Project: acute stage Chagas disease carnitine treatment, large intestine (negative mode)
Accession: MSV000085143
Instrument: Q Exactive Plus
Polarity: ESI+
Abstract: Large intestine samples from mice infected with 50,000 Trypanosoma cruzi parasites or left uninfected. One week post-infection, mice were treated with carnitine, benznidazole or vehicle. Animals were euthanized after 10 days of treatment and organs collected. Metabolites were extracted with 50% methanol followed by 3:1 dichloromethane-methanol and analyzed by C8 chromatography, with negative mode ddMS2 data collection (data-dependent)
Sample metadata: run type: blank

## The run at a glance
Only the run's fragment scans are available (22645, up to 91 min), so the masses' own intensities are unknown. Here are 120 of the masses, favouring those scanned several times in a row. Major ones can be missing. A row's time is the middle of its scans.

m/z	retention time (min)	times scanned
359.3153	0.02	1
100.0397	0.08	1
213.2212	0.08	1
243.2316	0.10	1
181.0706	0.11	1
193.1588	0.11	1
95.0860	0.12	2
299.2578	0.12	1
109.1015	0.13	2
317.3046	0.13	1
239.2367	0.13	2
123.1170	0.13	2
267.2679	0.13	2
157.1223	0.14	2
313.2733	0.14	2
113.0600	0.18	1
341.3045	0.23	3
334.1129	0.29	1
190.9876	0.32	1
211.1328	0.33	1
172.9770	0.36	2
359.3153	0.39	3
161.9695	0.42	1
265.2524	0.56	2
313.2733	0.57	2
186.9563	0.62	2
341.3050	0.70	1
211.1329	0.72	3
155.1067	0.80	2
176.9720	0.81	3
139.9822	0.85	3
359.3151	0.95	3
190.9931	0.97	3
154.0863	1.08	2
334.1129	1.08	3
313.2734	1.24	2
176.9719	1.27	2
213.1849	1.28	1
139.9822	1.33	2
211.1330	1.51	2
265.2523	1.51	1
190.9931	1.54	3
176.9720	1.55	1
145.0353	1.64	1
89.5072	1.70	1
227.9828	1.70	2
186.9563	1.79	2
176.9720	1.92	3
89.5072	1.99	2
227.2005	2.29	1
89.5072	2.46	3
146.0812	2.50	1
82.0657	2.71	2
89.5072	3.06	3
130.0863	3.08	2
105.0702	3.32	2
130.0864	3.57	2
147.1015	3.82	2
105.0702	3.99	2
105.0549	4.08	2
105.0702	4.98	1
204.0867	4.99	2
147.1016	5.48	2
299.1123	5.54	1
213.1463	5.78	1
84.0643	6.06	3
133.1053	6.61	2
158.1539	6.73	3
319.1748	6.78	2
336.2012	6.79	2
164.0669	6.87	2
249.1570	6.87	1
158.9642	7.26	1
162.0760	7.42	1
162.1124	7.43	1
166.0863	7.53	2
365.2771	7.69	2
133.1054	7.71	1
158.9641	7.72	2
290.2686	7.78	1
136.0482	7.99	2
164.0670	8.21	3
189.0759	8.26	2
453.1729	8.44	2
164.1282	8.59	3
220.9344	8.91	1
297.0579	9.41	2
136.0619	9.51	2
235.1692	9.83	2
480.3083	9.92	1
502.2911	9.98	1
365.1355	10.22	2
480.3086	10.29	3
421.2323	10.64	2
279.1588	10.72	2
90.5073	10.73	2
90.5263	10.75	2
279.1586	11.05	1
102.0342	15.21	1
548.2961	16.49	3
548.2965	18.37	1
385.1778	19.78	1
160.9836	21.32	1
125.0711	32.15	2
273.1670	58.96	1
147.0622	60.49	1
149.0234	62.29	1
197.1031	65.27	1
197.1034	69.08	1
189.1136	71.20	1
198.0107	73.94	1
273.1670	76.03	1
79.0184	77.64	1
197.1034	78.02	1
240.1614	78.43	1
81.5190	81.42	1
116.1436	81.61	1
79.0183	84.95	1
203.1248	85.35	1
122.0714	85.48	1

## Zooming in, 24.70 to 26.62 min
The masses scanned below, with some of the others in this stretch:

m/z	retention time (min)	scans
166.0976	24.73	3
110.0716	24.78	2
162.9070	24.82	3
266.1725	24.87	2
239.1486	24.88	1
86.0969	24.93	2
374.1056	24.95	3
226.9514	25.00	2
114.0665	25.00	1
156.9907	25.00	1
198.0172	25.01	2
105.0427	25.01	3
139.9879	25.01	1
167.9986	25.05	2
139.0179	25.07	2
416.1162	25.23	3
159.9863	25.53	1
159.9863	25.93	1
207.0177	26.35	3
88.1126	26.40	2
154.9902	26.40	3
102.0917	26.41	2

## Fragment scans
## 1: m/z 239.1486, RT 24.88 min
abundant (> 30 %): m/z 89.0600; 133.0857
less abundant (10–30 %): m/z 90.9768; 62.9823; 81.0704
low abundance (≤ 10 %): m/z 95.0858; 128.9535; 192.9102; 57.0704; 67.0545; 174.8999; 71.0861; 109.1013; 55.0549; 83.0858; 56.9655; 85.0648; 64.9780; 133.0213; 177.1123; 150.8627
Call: Likely pentaethylene glycol, OCCOCCOCCOCCOCCO or a close isomer (C10H22O6, [M+H]+). Class: Organooxygen compounds.
Ranked candidates for C10H22O6 [M+H]+: pentaethylene glycol, OCCOCCOCCOCCOCCO: 43% | not listed: 57%
Annotated peaks: m/z 133.0857 C6H13O3+ (C4H10O3 lost) | m/z 109.1013 C8H13+ | m/z 95.0858 C7H11+ | m/z 89.0600 C4H9O2+ (C6H14O4 lost) | m/z 85.0648 C5H9O+ | m/z 83.0858 C6H11+ | m/z 81.0704 C6H9+ | m/z 71.0861 C5H11+ (C5H12O6 lost) | m/z 67.0545 C5H7+ | m/z 57.0704 C4H9+ (C6H14O6 lost) | m/z 55.0549 C4H7+

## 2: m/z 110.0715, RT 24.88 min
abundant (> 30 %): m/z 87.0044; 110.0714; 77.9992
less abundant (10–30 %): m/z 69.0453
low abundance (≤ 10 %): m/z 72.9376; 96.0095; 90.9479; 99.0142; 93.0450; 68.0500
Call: C5H8N3+; most likely C5H7N3 as [M+H]+. No structure assigned. Much of the strong signal is not assigned to this ion.

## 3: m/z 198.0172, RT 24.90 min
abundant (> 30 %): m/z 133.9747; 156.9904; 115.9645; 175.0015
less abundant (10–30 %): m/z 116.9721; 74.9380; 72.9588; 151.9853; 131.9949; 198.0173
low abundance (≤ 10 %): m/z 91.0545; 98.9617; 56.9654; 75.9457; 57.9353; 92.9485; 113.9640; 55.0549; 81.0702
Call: Reads as inorganic or metal-containing ion.

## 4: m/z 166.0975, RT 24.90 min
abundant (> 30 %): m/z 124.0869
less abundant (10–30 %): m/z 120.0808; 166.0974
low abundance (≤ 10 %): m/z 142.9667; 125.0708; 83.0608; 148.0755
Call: C8H12N3O+; most likely C8H11N3O as [M+H]+. No structure assigned. Class: Organonitrogen compounds.
Annotated peaks: m/z 166.0974 C8H12N3O+ (precursor) | m/z 125.0708 C6H9N2O+ (C2H3N lost) | m/z 124.0869 C6H10N3+ (C2H2O lost)

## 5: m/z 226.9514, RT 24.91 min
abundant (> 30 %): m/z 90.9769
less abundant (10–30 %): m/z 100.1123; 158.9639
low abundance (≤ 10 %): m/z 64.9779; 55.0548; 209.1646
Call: Reads as salt cluster ion.

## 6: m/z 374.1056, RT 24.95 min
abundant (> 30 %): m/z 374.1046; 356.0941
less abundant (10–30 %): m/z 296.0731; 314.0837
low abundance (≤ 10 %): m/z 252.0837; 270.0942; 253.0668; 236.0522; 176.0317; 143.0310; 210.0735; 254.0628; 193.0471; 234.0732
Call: C13H21NNaO10+; most likely C13H21NO10 as [M+Na]+. No structure assigned.

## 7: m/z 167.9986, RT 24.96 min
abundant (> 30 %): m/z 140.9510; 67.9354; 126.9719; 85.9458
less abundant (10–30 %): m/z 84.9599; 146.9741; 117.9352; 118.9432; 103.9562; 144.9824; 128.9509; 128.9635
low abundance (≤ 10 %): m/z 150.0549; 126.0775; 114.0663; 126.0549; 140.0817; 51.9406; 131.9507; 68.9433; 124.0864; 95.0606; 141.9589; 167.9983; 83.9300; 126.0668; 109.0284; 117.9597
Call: Reads as inorganic or metal-containing ion.

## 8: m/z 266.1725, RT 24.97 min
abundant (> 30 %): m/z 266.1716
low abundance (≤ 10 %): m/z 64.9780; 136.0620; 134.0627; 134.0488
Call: The ion is C13H25NNaO3+. This ion alone may not settle the call.

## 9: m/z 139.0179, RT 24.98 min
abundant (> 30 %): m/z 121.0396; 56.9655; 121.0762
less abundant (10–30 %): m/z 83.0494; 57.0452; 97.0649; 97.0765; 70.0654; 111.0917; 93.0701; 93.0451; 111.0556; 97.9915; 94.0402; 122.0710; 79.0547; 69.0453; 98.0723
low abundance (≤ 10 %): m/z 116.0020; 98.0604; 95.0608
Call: Not annotated.

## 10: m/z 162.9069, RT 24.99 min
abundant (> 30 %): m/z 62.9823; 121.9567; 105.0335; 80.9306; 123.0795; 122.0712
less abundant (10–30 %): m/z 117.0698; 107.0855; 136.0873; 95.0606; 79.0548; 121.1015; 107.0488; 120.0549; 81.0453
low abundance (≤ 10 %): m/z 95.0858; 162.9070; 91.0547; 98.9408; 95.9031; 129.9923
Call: No confident match or formula.

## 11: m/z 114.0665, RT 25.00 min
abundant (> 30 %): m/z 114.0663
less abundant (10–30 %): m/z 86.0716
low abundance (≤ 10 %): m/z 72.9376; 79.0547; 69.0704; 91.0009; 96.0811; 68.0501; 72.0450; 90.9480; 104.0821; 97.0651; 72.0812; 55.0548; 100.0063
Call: [M+H]+ of C4H7N3O; a weak lead is Creatinine, CN1CC(=O)NC1=N or something close to it.

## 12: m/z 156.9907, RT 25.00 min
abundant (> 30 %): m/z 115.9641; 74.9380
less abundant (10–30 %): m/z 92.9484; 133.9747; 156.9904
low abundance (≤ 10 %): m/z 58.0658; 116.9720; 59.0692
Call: Reads as inorganic or metal-containing ion.

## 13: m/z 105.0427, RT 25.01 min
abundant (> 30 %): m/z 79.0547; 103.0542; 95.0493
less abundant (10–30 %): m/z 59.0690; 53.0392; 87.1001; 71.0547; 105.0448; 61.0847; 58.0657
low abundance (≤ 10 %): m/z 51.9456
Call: Losses from the precursor: H2S to 71.0547.

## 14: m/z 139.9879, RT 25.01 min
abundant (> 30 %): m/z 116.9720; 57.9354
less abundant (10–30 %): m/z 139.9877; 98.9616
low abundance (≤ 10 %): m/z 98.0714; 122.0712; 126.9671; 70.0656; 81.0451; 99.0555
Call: Unassigned.

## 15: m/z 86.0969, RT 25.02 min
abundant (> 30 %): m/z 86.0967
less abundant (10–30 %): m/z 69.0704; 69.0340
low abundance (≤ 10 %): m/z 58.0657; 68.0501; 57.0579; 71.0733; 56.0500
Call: Losses from the precursor: NH3 to 69.0704, C2H4 to 58.0657.

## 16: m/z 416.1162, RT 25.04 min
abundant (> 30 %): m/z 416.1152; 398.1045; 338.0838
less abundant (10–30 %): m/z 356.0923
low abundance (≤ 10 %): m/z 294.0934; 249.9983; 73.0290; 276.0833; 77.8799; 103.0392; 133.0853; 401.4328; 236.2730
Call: C15H23NNaO11+; most likely C15H23NO11 as [M+Na]+. No structure assigned.

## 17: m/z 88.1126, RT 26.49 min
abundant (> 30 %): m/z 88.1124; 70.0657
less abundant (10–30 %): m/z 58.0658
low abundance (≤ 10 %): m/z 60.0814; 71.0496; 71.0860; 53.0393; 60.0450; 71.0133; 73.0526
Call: C5H14N+; most likely C5H13N as [M+H]+. No structure assigned.

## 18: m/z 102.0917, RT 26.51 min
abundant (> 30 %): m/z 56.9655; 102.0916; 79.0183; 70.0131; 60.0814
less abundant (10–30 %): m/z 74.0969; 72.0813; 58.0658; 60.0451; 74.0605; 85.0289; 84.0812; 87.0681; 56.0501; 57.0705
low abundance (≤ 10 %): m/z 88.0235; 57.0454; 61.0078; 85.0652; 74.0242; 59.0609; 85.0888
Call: Losses from the precursor: CO to 74.0969, CH2O to 72.0813, C2H2O to 60.0814, C3H6 to 60.0451. Low-mass fragments fit 84.0812 C5H10N+, 74.0605 C3H8NO+.

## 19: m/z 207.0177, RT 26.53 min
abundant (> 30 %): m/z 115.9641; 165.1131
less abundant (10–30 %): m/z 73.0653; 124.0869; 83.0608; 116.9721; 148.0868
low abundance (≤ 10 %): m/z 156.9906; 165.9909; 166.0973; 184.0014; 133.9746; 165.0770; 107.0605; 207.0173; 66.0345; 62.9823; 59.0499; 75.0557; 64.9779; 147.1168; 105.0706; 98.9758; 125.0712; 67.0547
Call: Low-mass fragments fit 83.0608 C4H7N2+.

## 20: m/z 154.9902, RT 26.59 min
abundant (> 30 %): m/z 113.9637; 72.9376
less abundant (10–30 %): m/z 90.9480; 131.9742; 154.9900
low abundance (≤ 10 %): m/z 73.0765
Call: Reads as inorganic or metal-containing ion.

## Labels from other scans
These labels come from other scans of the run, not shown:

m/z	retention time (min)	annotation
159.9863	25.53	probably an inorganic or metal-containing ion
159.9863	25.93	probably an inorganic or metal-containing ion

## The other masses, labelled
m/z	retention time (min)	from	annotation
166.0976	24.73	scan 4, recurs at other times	probably C8H11N3O [M+H]+ (perhaps background, or a peak's tail)
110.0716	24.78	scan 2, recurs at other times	probably C5H7N3 [M+H]+ (the spectrum may be mixed) (perhaps background, or a peak's tail)
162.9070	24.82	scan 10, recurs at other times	unknown (perhaps background, or a peak's tail)
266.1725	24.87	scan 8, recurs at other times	probably C13H25NNaO3+ (perhaps background, or a peak's tail)
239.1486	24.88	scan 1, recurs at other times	likely pentaethylene glycol or an isomer, C10H22O6 [M+H]+, usually a lab contaminant (perhaps background, or a peak's tail)
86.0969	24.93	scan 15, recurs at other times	unknown (perhaps background, or a peak's tail)
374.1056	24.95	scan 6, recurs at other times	probably C13H21NO10 [M+Na]+ (perhaps background, or a peak's tail)
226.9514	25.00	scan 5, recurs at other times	probably a salt cluster ion (perhaps background, or a peak's tail)
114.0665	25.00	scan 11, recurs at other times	tentatively Creatinine or an isomer, C4H7N3O [M+H]+ (perhaps background, or a peak's tail)
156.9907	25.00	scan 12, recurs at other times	probably an inorganic or metal-containing ion (perhaps background, or a peak's tail)
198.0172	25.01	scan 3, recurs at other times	probably an inorganic or metal-containing ion (perhaps background, or a peak's tail)
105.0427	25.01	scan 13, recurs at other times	unknown (perhaps background, or a peak's tail)
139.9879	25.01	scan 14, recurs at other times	unknown (perhaps background, or a peak's tail)
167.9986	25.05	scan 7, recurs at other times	probably an inorganic or metal-containing ion (perhaps background, or a peak's tail)
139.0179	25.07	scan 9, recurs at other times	unknown (perhaps background, or a peak's tail)
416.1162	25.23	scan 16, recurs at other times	probably C15H23NO11 [M+Na]+ (perhaps background, or a peak's tail)
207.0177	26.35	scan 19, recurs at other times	unknown (perhaps background, or a peak's tail)
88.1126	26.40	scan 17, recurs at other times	probably C5H13N [M+H]+ (perhaps background, or a peak's tail)
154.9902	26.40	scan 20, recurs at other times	probably an inorganic or metal-containing ion (perhaps background, or a peak's tail)
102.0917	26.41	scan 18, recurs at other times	unknown (perhaps background, or a peak's tail)